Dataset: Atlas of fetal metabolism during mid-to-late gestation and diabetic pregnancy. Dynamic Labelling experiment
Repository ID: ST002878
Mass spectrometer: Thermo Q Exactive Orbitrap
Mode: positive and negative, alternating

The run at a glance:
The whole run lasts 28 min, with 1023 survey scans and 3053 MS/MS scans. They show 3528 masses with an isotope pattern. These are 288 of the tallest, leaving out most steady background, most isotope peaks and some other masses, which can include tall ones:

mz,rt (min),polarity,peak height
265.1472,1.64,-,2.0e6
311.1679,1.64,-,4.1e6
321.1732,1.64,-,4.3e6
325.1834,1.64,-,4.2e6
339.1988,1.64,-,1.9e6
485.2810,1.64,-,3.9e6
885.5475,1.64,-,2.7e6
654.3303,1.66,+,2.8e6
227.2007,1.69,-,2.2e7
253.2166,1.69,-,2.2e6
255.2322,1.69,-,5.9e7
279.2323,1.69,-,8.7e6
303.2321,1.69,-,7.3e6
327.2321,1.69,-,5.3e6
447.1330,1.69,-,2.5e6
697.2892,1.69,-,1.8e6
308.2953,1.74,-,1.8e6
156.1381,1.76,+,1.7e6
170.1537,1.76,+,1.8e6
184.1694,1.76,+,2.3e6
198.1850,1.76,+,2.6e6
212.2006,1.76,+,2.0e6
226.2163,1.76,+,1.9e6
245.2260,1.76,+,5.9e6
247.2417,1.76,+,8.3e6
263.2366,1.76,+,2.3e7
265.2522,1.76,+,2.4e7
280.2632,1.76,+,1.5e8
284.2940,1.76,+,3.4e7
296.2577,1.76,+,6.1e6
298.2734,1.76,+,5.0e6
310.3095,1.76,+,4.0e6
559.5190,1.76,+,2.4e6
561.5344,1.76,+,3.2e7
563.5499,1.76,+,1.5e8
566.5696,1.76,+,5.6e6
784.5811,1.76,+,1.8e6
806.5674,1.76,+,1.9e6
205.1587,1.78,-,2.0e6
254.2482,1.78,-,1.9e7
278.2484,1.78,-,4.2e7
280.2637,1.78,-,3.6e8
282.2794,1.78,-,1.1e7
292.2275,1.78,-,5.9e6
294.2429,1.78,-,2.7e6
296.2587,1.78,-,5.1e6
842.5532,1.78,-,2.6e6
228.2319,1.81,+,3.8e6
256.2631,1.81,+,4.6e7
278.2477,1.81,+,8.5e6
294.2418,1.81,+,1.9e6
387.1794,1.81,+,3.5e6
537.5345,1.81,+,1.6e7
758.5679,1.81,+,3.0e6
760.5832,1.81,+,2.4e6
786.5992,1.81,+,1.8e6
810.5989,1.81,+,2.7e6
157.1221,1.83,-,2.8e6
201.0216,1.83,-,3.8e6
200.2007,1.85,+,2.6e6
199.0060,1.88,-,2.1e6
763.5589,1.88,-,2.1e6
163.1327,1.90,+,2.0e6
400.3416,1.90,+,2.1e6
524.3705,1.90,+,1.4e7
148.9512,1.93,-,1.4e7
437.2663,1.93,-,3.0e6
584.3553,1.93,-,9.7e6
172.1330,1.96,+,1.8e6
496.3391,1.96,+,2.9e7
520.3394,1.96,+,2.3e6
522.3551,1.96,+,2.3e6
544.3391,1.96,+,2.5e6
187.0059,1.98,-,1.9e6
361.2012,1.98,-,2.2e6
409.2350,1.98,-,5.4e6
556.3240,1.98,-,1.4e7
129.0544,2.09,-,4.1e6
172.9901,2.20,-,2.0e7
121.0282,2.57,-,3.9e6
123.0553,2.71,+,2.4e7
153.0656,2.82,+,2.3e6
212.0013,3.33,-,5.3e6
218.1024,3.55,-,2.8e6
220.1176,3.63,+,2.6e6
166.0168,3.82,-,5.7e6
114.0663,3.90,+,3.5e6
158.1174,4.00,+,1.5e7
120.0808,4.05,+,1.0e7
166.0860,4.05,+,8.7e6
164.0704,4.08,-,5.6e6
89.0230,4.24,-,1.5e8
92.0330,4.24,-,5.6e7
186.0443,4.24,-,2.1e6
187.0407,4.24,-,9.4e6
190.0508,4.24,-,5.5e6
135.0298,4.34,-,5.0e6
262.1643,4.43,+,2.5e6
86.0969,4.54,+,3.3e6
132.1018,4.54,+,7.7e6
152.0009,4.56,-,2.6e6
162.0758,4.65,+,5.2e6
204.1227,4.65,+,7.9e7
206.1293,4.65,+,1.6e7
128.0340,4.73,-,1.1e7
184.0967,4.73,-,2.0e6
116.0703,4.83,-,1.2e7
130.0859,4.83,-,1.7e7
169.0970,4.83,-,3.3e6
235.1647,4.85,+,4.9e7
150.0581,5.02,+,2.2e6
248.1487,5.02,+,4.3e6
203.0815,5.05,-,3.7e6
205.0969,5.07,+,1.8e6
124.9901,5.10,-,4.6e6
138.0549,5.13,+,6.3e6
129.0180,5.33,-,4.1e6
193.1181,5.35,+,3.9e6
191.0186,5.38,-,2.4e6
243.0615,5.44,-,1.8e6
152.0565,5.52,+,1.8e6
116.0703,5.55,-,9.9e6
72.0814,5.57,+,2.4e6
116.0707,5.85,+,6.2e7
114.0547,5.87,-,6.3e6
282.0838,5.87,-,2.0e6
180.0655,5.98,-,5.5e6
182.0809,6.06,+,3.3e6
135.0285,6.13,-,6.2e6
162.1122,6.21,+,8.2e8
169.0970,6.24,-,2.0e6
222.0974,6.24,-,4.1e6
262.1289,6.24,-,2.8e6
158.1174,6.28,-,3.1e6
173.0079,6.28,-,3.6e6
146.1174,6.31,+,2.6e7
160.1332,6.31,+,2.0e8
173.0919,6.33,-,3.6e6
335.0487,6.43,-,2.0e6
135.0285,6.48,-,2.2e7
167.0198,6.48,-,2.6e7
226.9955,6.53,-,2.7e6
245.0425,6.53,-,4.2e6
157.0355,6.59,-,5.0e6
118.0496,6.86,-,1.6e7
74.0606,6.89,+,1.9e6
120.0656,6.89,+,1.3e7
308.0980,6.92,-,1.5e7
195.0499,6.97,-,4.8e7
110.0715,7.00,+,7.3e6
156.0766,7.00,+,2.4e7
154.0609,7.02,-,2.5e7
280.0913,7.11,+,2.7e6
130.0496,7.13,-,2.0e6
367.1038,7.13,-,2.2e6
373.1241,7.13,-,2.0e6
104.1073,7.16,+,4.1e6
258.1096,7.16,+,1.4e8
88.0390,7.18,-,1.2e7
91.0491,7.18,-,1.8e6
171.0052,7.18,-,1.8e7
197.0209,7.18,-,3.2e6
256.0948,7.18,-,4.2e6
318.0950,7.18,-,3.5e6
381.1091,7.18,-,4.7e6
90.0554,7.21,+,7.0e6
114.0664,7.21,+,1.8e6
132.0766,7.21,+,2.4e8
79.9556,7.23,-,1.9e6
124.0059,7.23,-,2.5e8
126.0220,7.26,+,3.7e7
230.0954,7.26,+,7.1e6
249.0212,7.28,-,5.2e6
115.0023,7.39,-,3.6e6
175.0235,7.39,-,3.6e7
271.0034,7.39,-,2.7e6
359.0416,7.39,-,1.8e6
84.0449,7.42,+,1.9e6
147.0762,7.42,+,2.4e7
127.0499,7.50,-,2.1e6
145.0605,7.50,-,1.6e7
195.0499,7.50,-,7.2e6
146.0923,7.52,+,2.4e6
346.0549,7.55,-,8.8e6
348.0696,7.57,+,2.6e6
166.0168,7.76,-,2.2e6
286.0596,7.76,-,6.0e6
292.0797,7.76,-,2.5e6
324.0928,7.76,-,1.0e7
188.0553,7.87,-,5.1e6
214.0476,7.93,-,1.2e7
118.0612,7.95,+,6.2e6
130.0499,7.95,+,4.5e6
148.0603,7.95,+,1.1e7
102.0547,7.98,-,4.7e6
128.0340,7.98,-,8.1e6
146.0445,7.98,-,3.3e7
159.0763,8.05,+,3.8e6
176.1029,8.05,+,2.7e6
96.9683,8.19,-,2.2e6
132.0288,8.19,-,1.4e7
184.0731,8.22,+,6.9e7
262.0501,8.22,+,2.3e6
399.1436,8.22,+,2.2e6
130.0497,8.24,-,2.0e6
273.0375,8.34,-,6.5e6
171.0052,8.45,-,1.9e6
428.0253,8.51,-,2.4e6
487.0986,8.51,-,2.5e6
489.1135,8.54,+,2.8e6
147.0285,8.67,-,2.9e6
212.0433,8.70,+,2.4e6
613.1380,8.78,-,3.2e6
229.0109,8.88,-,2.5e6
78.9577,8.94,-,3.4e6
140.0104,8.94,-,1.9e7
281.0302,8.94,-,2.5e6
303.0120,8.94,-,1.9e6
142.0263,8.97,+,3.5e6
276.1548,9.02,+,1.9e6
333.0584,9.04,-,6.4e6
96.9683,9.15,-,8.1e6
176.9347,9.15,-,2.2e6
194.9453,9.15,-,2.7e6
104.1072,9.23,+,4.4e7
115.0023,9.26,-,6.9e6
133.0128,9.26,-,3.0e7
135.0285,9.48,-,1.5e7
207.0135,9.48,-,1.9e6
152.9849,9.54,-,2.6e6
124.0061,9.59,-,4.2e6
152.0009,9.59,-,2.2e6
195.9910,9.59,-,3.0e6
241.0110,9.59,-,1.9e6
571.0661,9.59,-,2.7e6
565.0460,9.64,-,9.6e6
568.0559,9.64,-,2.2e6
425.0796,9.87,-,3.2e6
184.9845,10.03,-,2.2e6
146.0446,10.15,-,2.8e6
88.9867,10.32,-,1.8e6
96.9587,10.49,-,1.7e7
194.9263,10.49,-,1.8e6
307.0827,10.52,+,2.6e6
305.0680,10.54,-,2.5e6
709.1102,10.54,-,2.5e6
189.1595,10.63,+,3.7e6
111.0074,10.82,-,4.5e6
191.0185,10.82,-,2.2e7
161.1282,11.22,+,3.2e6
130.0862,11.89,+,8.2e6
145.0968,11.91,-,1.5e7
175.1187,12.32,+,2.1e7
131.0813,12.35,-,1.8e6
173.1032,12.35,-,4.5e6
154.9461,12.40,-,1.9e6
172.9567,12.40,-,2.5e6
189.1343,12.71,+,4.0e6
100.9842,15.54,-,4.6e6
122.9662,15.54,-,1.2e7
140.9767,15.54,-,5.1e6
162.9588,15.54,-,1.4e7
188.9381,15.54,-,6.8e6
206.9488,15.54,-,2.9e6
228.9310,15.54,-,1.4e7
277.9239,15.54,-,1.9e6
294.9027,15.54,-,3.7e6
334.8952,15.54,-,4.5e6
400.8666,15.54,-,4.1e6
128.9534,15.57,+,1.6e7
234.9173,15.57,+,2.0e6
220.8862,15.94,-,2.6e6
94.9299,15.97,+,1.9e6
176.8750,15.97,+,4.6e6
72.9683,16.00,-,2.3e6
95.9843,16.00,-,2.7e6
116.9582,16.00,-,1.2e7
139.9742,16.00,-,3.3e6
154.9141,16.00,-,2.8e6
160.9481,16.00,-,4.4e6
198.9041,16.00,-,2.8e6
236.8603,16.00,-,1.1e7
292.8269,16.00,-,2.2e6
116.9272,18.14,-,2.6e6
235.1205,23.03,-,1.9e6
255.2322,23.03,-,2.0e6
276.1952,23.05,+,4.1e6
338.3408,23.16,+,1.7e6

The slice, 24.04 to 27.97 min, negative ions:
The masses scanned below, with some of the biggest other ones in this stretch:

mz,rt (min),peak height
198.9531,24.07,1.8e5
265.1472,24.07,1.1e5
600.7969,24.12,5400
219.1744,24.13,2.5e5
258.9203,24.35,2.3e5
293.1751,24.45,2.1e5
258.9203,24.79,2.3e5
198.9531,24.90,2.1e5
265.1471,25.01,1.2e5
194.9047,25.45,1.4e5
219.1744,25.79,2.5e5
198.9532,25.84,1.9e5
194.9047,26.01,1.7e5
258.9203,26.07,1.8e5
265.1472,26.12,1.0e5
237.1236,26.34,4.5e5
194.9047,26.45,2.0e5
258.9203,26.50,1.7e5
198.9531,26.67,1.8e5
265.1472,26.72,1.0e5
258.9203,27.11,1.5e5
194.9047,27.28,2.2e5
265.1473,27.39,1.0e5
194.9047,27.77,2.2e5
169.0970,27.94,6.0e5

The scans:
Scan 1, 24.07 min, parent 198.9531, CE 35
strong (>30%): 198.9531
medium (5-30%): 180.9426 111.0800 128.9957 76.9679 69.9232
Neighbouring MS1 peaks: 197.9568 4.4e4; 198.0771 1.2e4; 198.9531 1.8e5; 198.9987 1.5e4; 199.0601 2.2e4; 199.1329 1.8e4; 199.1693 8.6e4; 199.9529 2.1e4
Reads as inorganic or metal-containing ion. This scan alone may not settle the call.

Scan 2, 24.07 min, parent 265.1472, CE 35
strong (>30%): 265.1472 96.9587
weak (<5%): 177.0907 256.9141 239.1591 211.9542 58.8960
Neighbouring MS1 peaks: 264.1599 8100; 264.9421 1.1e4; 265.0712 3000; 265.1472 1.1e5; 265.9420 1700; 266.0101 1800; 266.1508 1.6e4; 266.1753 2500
Ion formula probably C12H25O4S-.

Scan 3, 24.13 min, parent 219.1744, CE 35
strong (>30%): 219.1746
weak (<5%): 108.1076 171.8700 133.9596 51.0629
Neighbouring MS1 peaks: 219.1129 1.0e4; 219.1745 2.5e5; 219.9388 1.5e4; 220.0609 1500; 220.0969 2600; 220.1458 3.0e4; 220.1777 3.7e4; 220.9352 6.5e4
Ion formula probably C15H23O-.

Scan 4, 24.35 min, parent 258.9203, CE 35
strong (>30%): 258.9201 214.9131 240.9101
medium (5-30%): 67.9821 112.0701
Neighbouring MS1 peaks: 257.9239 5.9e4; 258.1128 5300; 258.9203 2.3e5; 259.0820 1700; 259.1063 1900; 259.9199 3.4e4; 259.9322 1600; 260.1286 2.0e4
Reads as inorganic or metal-containing ion.

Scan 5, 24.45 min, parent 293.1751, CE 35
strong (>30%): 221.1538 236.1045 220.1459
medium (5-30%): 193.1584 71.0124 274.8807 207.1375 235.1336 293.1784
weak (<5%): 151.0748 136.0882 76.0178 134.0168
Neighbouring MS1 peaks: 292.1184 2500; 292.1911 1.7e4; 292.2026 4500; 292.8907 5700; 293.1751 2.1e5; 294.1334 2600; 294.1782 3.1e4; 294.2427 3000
[M-H]- of C17H26O4, probably CC(C)(C)C1=CC(O)(CCC(=O)O)C=C(C(C)(C)C)C1=O. Likely class: Prenol lipids. This scan alone may not settle the call.
Ranked candidates for C17H26O4 [M-H]-: CC(C)(C)C1=CC(O)(CCC(=O)O)C=C(C(C)(C)C)C1=O 0.83; not listed 0.17
Peak formulas, by exact mass: 221.1538 = C14H21O2- (*C1(O)C=C(C(C)(C)C)C(=O)C(C(C)(C)C)=C1); 235.1336 = C14H19O3- loss of C3H6O; 236.1045 = C13H16O4-•; 293.1784 = precursor

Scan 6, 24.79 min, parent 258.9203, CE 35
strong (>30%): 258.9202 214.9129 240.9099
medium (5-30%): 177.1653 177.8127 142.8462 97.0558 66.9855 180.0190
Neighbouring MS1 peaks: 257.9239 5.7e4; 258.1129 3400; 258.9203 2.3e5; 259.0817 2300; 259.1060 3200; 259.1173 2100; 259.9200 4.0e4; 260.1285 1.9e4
Reads as inorganic or metal-containing ion. This scan alone may not settle the call.

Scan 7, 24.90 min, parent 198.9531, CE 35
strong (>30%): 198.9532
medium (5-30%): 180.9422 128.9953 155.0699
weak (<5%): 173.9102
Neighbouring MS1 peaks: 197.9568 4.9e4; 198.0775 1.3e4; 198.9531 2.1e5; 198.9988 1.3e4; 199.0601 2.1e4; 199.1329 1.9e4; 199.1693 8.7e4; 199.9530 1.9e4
Reads as inorganic or metal-containing ion. This scan alone may not settle the call.

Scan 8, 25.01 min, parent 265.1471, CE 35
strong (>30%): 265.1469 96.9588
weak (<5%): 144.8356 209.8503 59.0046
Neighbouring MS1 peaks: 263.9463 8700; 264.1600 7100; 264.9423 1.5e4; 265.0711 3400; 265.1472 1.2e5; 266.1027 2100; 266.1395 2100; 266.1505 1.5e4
Ion formula probably C12H25O4S-.

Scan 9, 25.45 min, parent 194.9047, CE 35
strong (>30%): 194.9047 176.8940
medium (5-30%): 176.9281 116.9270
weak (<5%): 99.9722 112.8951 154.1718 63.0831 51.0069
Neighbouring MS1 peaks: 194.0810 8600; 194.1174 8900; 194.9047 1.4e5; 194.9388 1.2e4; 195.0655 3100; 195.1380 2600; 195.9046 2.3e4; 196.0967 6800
Reads as inorganic or metal-containing ion.

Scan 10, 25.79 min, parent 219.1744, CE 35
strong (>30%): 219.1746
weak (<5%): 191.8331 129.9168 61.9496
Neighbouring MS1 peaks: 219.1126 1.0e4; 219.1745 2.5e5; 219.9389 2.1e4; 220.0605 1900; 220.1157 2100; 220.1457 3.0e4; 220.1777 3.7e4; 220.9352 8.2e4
Ion formula probably C15H23O-.

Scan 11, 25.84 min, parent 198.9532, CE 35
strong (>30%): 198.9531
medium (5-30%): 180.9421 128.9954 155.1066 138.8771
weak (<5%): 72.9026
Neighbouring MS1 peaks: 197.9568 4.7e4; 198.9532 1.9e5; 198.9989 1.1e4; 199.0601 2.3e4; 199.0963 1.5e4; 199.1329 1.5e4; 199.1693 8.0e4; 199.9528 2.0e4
Reads as inorganic or metal-containing ion. This scan alone may not settle the call.

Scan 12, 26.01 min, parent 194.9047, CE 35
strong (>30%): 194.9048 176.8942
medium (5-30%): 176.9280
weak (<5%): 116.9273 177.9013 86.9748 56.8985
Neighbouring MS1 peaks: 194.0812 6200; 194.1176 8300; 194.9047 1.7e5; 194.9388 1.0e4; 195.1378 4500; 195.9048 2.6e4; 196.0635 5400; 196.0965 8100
Reads as inorganic or metal-containing ion.

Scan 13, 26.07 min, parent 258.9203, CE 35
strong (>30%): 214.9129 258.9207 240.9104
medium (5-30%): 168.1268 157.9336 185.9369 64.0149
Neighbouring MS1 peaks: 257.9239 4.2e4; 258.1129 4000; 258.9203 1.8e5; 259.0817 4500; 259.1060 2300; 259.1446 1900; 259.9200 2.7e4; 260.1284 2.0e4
Reads as inorganic or metal-containing ion. This scan alone may not settle the call.

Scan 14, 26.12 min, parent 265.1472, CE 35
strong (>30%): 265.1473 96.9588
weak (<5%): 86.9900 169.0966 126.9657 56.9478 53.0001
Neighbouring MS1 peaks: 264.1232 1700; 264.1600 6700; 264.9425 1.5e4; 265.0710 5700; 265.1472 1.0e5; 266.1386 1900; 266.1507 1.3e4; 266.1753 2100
Likely formula C12H26O4S ([M-H]-, ion C12H25O4S-).

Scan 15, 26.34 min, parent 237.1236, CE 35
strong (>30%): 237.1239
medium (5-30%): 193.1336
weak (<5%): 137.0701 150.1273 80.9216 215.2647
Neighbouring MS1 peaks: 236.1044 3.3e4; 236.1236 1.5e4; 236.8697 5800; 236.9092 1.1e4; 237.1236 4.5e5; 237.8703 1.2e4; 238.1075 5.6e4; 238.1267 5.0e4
Ion formula probably C12H17N2O3-. This scan alone may not settle the call.

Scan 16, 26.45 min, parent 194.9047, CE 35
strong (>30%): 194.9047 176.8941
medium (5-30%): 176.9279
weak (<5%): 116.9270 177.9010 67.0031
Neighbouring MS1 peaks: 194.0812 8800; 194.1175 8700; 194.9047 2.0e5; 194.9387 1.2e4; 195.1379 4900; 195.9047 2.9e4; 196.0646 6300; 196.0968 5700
Reads as inorganic or metal-containing ion.

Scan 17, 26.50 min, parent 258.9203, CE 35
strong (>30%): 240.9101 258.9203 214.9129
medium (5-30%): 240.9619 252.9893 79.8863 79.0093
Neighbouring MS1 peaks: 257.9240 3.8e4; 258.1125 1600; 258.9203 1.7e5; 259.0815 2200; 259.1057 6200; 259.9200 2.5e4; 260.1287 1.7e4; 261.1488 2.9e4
Reads as inorganic or metal-containing ion.

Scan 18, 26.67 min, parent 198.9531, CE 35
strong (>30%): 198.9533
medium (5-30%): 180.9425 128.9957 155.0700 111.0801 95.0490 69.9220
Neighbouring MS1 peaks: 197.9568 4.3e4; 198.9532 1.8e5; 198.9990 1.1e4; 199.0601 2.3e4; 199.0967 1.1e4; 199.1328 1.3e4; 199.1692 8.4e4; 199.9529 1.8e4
Reads as inorganic or metal-containing ion. This scan alone may not settle the call.

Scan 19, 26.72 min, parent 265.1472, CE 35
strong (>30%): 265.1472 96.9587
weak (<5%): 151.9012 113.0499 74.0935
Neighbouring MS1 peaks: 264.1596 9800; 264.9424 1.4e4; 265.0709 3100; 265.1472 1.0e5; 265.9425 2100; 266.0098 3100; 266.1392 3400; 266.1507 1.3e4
Likely formula C12H26O4S ([M-H]-, ion C12H25O4S-).

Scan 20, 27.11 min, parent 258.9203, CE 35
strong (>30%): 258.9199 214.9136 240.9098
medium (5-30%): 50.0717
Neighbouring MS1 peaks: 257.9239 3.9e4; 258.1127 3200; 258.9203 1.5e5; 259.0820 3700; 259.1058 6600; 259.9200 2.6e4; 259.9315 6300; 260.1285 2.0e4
Reads as inorganic or metal-containing ion. This scan alone may not settle the call.

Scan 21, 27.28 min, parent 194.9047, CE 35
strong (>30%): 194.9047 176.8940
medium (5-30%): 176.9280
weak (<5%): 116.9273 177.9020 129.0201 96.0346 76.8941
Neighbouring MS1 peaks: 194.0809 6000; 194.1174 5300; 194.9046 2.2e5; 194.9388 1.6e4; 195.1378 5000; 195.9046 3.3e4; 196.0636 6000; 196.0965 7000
Reads as inorganic or metal-containing ion.

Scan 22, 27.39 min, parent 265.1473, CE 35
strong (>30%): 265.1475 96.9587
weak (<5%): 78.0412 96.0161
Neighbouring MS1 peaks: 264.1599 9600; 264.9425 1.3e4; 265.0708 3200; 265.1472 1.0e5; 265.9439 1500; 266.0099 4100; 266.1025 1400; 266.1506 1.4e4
Likely formula C12H26O4S ([M-H]-, ion C12H25O4S-).

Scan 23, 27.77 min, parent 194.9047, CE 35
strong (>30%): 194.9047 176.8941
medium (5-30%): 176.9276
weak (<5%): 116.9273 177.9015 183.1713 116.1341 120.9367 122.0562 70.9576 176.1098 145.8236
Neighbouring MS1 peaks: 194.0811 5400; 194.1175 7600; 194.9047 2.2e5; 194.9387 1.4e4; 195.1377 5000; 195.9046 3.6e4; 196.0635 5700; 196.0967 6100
Reads as inorganic or metal-containing ion.

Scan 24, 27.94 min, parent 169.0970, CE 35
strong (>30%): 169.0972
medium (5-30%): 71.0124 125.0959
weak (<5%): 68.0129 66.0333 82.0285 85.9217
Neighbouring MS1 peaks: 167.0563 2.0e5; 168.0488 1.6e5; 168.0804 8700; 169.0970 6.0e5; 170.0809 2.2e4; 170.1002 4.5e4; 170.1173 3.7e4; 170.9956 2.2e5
Ion formula probably C8H13N2O2-. The call may need more than this one scan.

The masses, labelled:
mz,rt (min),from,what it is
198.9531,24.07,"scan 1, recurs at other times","probably an inorganic or metal-containing ion (perhaps background, or a peak's tail)"
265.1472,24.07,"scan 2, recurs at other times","tentatively C12H25O4S- (perhaps background, or a peak's tail)"
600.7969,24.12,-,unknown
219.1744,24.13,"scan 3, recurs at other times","tentatively C15H23O- (perhaps background, or a peak's tail)"
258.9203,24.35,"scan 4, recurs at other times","probably an inorganic or metal-containing ion (perhaps background, or a peak's tail)"
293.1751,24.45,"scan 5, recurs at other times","likely CC(C)(C)C1=CC(O)(CCC(=O)O)C=C(C(C)(C)C)C1=O, C17H26O4 [M-H]-, usually a lab contaminant (perhaps background, or a peak's tail)"
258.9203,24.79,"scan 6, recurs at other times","probably an inorganic or metal-containing ion (perhaps background, or a peak's tail)"
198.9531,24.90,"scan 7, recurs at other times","probably an inorganic or metal-containing ion (perhaps background, or a peak's tail)"
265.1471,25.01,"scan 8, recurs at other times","tentatively C12H25O4S- (perhaps background, or a peak's tail)"
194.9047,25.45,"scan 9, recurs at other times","probably an inorganic or metal-containing ion (perhaps background, or a peak's tail)"
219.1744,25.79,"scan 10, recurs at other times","tentatively C15H23O- (perhaps background, or a peak's tail)"
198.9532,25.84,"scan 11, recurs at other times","probably an inorganic or metal-containing ion (perhaps background, or a peak's tail)"
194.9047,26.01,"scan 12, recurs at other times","probably an inorganic or metal-containing ion (perhaps background, or a peak's tail)"
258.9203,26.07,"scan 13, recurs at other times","probably an inorganic or metal-containing ion (perhaps background, or a peak's tail)"
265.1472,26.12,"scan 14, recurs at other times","probably C12H26O4S [M-H]- (perhaps background, or a peak's tail)"
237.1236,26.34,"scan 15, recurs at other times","tentatively C12H17N2O3- (perhaps background, or a peak's tail)"
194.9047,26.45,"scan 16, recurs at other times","probably an inorganic or metal-containing ion (perhaps background, or a peak's tail)"
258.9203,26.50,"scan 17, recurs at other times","probably an inorganic or metal-containing ion (perhaps background, or a peak's tail)"
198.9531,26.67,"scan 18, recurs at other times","probably an inorganic or metal-containing ion (perhaps background, or a peak's tail)"
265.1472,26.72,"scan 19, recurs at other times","probably C12H26O4S [M-H]- (perhaps background, or a peak's tail)"
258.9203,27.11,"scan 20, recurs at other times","probably an inorganic or metal-containing ion (perhaps background, or a peak's tail)"
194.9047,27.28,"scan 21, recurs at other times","probably an inorganic or metal-containing ion (perhaps background, or a peak's tail)"
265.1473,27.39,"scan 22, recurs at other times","probably C12H26O4S [M-H]- (perhaps background, or a peak's tail)"
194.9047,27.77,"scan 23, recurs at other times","probably an inorganic or metal-containing ion (perhaps background, or a peak's tail)"
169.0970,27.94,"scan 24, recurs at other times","tentatively C8H13N2O2- (perhaps background, or a peak's tail)"